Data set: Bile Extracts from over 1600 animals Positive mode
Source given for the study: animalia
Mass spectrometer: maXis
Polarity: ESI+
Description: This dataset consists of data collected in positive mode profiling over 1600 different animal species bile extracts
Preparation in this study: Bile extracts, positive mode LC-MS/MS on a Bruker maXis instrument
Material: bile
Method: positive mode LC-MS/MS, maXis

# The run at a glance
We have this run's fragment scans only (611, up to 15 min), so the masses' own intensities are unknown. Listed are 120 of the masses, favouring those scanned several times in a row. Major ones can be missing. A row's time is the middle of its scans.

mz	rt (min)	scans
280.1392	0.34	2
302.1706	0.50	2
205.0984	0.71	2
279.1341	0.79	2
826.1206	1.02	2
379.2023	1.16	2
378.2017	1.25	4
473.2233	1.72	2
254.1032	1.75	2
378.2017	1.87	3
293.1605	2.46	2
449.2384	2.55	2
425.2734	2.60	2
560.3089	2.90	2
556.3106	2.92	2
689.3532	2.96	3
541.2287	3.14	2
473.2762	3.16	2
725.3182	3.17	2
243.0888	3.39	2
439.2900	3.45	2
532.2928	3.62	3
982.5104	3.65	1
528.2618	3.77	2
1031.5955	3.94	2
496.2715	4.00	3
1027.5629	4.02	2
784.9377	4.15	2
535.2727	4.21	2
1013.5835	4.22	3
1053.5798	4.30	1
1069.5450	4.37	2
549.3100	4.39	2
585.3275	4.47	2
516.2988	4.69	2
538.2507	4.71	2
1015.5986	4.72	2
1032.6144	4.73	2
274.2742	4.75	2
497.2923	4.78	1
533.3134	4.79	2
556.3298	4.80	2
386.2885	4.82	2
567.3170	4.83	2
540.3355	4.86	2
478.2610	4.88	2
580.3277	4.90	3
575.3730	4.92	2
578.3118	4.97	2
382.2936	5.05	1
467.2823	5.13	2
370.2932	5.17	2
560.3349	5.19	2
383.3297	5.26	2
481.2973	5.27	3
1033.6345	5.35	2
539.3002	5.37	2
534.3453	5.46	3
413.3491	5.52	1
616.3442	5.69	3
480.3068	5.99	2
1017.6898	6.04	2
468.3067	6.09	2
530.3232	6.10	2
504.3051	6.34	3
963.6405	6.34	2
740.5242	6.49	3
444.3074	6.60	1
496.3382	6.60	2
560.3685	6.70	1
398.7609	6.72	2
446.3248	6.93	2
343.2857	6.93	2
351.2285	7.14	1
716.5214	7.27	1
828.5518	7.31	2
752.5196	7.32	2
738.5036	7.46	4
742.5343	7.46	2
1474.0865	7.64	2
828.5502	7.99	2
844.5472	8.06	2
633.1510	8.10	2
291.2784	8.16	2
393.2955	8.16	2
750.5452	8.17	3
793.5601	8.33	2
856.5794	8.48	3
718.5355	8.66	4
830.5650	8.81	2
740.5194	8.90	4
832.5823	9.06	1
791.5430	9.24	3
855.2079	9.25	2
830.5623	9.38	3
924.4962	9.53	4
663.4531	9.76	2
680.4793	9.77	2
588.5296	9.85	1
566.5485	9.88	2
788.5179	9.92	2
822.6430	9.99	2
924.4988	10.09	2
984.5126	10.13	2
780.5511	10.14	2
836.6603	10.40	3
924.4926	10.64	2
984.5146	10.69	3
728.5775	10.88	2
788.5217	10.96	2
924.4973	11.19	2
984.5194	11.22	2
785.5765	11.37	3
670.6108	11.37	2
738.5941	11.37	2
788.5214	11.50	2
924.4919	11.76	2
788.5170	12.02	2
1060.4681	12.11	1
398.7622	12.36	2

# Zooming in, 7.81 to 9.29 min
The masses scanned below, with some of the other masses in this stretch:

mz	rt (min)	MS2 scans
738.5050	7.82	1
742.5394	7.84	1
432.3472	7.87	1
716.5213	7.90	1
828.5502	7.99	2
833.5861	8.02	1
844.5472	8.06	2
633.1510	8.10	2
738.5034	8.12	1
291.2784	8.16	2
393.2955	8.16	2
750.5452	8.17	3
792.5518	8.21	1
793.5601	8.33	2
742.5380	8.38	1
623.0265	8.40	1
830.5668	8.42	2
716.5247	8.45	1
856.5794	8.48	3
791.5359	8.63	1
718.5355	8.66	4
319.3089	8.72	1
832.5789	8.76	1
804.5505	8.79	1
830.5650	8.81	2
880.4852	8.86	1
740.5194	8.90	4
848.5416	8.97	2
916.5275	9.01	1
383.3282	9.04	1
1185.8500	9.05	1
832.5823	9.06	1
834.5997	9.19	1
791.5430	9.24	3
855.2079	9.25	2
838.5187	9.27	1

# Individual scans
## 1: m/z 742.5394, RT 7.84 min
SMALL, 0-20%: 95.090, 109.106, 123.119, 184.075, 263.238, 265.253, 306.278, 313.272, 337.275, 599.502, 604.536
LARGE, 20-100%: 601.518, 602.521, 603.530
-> Ion formula C41H77NO8P+; adduct and structure open. (p = 0.99). Likely class: Glycerophospholipids.
Peak formulas, by exact mass:
263.238: C18H31O+
265.253: C18H33O+
306.278: C20H36NO+
337.275: C21H37O3+
599.502: C39H67O4+
601.518: C39H69O4+

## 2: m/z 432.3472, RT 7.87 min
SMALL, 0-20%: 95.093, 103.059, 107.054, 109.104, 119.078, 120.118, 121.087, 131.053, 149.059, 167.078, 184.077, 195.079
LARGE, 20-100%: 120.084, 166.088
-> Ion formula C27H46NO3+; adduct and structure open. This scan alone may not settle the call. Some main peaks are unassigned, so the spectrum may be mixed.

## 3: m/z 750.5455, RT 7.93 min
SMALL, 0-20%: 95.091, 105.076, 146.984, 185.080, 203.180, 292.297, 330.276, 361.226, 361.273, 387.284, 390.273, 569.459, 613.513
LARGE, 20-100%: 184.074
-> Ion formula C43H77NO7P+; adduct and structure open. (p = 0.95). Likely class: Glycerophospholipids.
Peak formulas, by exact mass:
146.984: C4H4O4P+
184.074: C5H15NO4P+
203.180: C15H23+
361.273: C23H37O3+

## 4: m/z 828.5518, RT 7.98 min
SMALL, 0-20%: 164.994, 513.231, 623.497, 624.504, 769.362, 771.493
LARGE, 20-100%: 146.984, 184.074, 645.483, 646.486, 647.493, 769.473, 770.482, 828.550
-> Ion formula C46H80NNaO8P+; adduct and structure open. (p = 0.98). Likely class: Glycerophospholipids.
Peak formulas, by exact mass:
146.984: C4H4O4P+
164.994: C2H7NaO5P+
769.473: C43H71NaO8P+ (loss of C3H9N)
770.482: C42H70NNaO8P+ (loss of C4H10)
771.493: C43H73NaO8P+ (loss of C3H7N)
828.550: C46H80NNaO8P+ precursor

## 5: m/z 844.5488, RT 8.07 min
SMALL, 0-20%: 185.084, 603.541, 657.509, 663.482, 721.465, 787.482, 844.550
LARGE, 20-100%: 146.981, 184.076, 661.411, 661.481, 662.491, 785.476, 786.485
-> Ion formula probably C46H80NNaO9P+. This ion alone may not settle the call. (p = 0.59).
Peak formulas, by exact mass:
184.076: C12H10NO+
785.476: C43H71NaO9P+ (loss of C3H9N)
844.550: C46H80NNaO9P+ precursor

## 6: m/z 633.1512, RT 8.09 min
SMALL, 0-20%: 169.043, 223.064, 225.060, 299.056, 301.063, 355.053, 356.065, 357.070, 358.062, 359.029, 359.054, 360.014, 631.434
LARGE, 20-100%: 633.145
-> Reads as siloxane background ion. This scan alone may not settle the call. (p = 0.93)

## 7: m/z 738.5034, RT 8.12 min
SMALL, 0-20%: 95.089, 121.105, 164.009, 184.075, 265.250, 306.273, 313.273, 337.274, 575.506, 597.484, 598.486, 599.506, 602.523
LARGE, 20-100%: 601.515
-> Ion formula probably C39H74NNaO8P+. (p = 0.86). Likely class: Glycerophospholipids.
Peak formulas, by exact mass:
164.009: C2H8NNaO4P+
265.250: C16H34NaO+
313.273: C19H37O3+
597.484: C37H66NaO4+

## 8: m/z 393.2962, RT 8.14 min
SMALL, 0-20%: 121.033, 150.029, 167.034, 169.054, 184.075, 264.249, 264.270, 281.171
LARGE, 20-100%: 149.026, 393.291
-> Ion formula probably C22H42NaO4+. This scan alone may not settle the call. Some main peaks are unassigned, so the spectrum may be mixed.

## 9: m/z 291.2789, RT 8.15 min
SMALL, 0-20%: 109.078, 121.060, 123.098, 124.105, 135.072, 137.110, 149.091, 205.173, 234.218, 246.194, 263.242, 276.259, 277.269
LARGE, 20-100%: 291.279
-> Ion formula C19H35N2+; adduct and structure open. This scan alone may not settle the call.

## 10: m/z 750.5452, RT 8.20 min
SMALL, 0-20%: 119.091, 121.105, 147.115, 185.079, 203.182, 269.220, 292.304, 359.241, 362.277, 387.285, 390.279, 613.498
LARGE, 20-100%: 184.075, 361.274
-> Ion formula C43H77NO7P+; adduct and structure open. (p = 0.99). Likely class: Glycerophospholipids.
Peak formulas, by exact mass:
361.274: C23H37O3+
613.498: C36H70O5P+

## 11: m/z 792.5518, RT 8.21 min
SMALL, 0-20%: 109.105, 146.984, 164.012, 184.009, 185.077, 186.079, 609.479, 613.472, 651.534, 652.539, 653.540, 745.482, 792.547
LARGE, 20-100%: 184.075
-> Ion formula probably C45H79NO8P+. (p = 0.70). Likely class: Glycerophospholipids. This scan alone may not settle the call.
Peak formulas, by exact mass:
146.984: C4H4O4P+
652.539: C39H75NO4P+

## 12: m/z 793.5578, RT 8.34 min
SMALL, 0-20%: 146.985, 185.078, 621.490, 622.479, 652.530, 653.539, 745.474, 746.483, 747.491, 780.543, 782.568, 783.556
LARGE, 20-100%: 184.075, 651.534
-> Probably PE 40:6, C45H78NO8P, as [M+H]+. What was isolated is the M+1 isotope of that ion. (p = 0.74)

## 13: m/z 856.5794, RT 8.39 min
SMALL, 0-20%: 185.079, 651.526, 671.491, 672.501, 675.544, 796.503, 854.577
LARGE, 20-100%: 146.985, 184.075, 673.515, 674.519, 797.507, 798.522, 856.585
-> Ion formula C48H84NNaO8P+; adduct and structure open. (p = 0.94). Likely class: Glycerophospholipids. This scan alone may not settle the call.
Peak formulas, by exact mass:
146.985: C4H4O4P+
797.507: C45H75NaO8P+ (loss of C3H9N)
856.585: C48H84NNaO8P+ precursor

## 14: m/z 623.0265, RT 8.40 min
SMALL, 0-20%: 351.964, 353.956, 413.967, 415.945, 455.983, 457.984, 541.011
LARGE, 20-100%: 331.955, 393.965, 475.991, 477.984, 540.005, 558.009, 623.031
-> Reads as inorganic or metal-containing ion. This scan alone may not settle the call. (p = 0.78)

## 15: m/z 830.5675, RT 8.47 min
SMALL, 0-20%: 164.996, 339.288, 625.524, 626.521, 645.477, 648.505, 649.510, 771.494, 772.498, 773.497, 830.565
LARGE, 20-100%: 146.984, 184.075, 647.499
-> Ion formula C46H82NNaO8P+; adduct and structure open. (p = 0.94). Likely class: Glycerophospholipids.
Peak formulas, by exact mass:
146.984: C4H4O4P+
771.494: C43H73NaO8P+ (loss of C3H9N)
830.565: C46H82NNaO8P+ precursor

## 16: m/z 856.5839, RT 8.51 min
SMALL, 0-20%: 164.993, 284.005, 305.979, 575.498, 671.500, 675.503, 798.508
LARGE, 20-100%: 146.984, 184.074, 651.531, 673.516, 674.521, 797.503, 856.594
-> Ion formula C48H84NNaO8P+; adduct and structure open. (p = 0.97). Likely class: Glycerophospholipids.
Peak formulas, by exact mass:
146.984: C4H4O4P+
164.993: C2H7NaO5P+
856.594: C48H84NNaO8P+ precursor

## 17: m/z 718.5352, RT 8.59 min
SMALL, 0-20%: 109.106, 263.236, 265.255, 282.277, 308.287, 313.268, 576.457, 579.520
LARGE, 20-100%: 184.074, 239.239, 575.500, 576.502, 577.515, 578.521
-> Ion formula C39H77NO8P+; adduct and structure open. (p = 0.99).
Peak formulas, by exact mass:
184.074: C5H15NO4P+
239.239: C16H31O+
263.236: C18H31O+
265.255: C18H33O+

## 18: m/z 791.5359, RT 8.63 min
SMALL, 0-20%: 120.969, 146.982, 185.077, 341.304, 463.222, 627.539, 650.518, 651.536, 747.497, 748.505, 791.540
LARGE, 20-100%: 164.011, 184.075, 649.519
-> Ion formula probably C45H77NO8P+. What was isolated is the M+1 isotope of that ion. (p = 0.61)

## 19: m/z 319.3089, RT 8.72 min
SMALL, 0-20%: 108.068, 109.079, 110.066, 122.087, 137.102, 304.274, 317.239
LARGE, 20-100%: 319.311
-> Ion formula probably C21H39N2+.

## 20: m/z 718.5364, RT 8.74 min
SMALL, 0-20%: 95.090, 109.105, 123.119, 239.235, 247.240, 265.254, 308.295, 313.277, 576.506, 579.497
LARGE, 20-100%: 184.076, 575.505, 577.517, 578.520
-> Ion formula C39H77NO8P+; adduct and structure open. (p = 0.99).
Peak formulas, by exact mass:
184.076: C12H10NO+
265.254: C18H33O+
308.295: C20H38NO+
575.505: C37H67O4+
579.497: C36H67O5+

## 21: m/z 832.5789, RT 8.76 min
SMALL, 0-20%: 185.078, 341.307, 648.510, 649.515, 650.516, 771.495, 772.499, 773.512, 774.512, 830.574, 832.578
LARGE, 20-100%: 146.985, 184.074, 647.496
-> Ion C48H83NO8P+, likely [M+H]+ of C48H82NO8P; structure open. (p = 0.87). Likely class: Glycerophospholipids. This scan alone may not settle the call.
Peak formulas, by exact mass:
146.985: C4H4O4P+
184.074: C5H15NO4P+
648.510: C39H71NO4P+
773.512: C45H74O8P+ (loss of C3H9N)
774.512: C44H73NO8P+ (loss of C4H10)

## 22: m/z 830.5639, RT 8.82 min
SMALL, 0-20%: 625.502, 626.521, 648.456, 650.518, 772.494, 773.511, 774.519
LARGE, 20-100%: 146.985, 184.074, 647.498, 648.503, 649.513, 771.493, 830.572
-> Ion formula C46H82NNaO8P+; adduct and structure open. (p = 0.92). Likely class: Glycerophospholipids. This scan alone may not settle the call.
Peak formulas, by exact mass:
146.985: C4H4O4P+
648.456: C32H68NNaO8P+
771.493: C43H73NaO8P+ (loss of C3H9N)
772.494: C42H72NNaO8P+ (loss of C4H10)
773.511: C43H75NaO8P+ (loss of C3H7N)
830.572: C46H82NNaO8P+ precursor

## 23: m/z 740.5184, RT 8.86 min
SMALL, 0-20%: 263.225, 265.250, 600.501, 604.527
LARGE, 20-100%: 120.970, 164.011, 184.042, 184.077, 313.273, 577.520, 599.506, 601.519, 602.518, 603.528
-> Ion formula probably C41H75NO8P+. (p = 0.59). Likely class: Glycerophospholipids.
Peak formulas, by exact mass:
120.970: C2H2O4P+
164.011: C4H7NO4P+
184.077: C12H10NO+
313.273: C19H37O3+
577.520: C37H69O4+
599.506: C39H67O4+
600.501: C38H66NO4+
601.519: C39H69O4+
602.518: C38H68NO4+

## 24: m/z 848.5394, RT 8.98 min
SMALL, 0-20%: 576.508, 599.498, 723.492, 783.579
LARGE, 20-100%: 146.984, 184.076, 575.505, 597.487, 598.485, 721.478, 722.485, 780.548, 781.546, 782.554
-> Ion formula probably C45H80NNaO10P+. This ion alone may not settle the call. (p = 0.50).
Peak formulas, by exact mass:
146.984: C4H4O4P+
184.076: C12H10NO+

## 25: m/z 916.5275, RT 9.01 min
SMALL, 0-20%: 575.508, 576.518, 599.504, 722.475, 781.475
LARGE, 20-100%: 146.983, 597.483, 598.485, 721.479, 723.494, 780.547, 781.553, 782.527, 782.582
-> Ion formula probably C46H78NO17+. This scan alone may not settle the call.

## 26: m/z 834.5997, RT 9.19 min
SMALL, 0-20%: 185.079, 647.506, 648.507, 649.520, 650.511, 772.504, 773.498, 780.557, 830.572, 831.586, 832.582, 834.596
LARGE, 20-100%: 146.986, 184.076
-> Ion C48H85NO8P+, likely [M+H]+ of C48H84NO8P; structure open. (p = 0.98). Likely class: Glycerophospholipids.
Peak formulas, by exact mass:
146.986: C4H4O4P+
184.076: C12H10NO+
647.506: C36H72O7P+
780.557: C44H79NO8P+ (loss of C4H6)
834.596: C48H85NO8P+ precursor

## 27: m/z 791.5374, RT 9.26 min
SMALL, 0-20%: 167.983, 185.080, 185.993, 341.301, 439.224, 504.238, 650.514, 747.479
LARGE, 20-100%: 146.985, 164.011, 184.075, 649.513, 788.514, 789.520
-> Ion formula probably C45H77NO8P+. What was isolated is the M+1 isotope of that ion. (p = 0.58)

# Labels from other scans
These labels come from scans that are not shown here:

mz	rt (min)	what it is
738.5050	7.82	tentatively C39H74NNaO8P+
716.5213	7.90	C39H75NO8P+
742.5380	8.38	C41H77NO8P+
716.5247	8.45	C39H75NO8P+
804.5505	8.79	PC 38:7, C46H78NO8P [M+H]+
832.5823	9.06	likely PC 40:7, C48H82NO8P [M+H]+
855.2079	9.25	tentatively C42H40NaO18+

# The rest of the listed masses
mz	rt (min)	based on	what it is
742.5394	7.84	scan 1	C41H77NO8P+
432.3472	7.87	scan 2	probably C27H46NO3+ (the spectrum may be mixed)
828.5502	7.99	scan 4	C46H80NNaO8P+
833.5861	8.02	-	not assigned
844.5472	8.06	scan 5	tentatively C46H80NNaO9P+
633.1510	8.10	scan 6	probably a siloxane background ion
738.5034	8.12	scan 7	tentatively C39H74NNaO8P+
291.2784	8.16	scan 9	probably C19H35N2+
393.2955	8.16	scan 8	tentatively C22H42NaO4+ (the spectrum may be mixed)
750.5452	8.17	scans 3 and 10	C43H77NO7P+
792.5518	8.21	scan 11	tentatively C45H79NO8P+
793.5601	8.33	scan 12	perhaps an isotope peak of C45H79NO8P+
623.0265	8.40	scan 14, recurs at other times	probably an inorganic or metal-containing ion (perhaps background, or a peak's tail)
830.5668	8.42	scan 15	C46H82NNaO8P+
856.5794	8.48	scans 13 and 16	probably C48H84NNaO8P+
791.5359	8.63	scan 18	perhaps an isotope peak of C45H77NO8P+
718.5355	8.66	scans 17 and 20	C39H77NO8P+
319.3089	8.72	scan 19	tentatively C21H39N2+
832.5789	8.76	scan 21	probably C48H82NO8P [M+H]+
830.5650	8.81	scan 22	probably C46H82NNaO8P+
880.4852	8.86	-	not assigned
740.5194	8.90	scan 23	tentatively C41H75NO8P+
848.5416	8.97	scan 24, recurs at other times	tentatively C45H80NNaO10P+ (perhaps background, or a peak's tail)
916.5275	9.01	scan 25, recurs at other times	tentatively C46H78NO17+ (perhaps background, or a peak's tail)
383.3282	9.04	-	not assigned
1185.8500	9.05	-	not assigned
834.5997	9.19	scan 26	probably C48H84NO8P [M+H]+
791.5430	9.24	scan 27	perhaps an isotope peak of C45H77NO8P+
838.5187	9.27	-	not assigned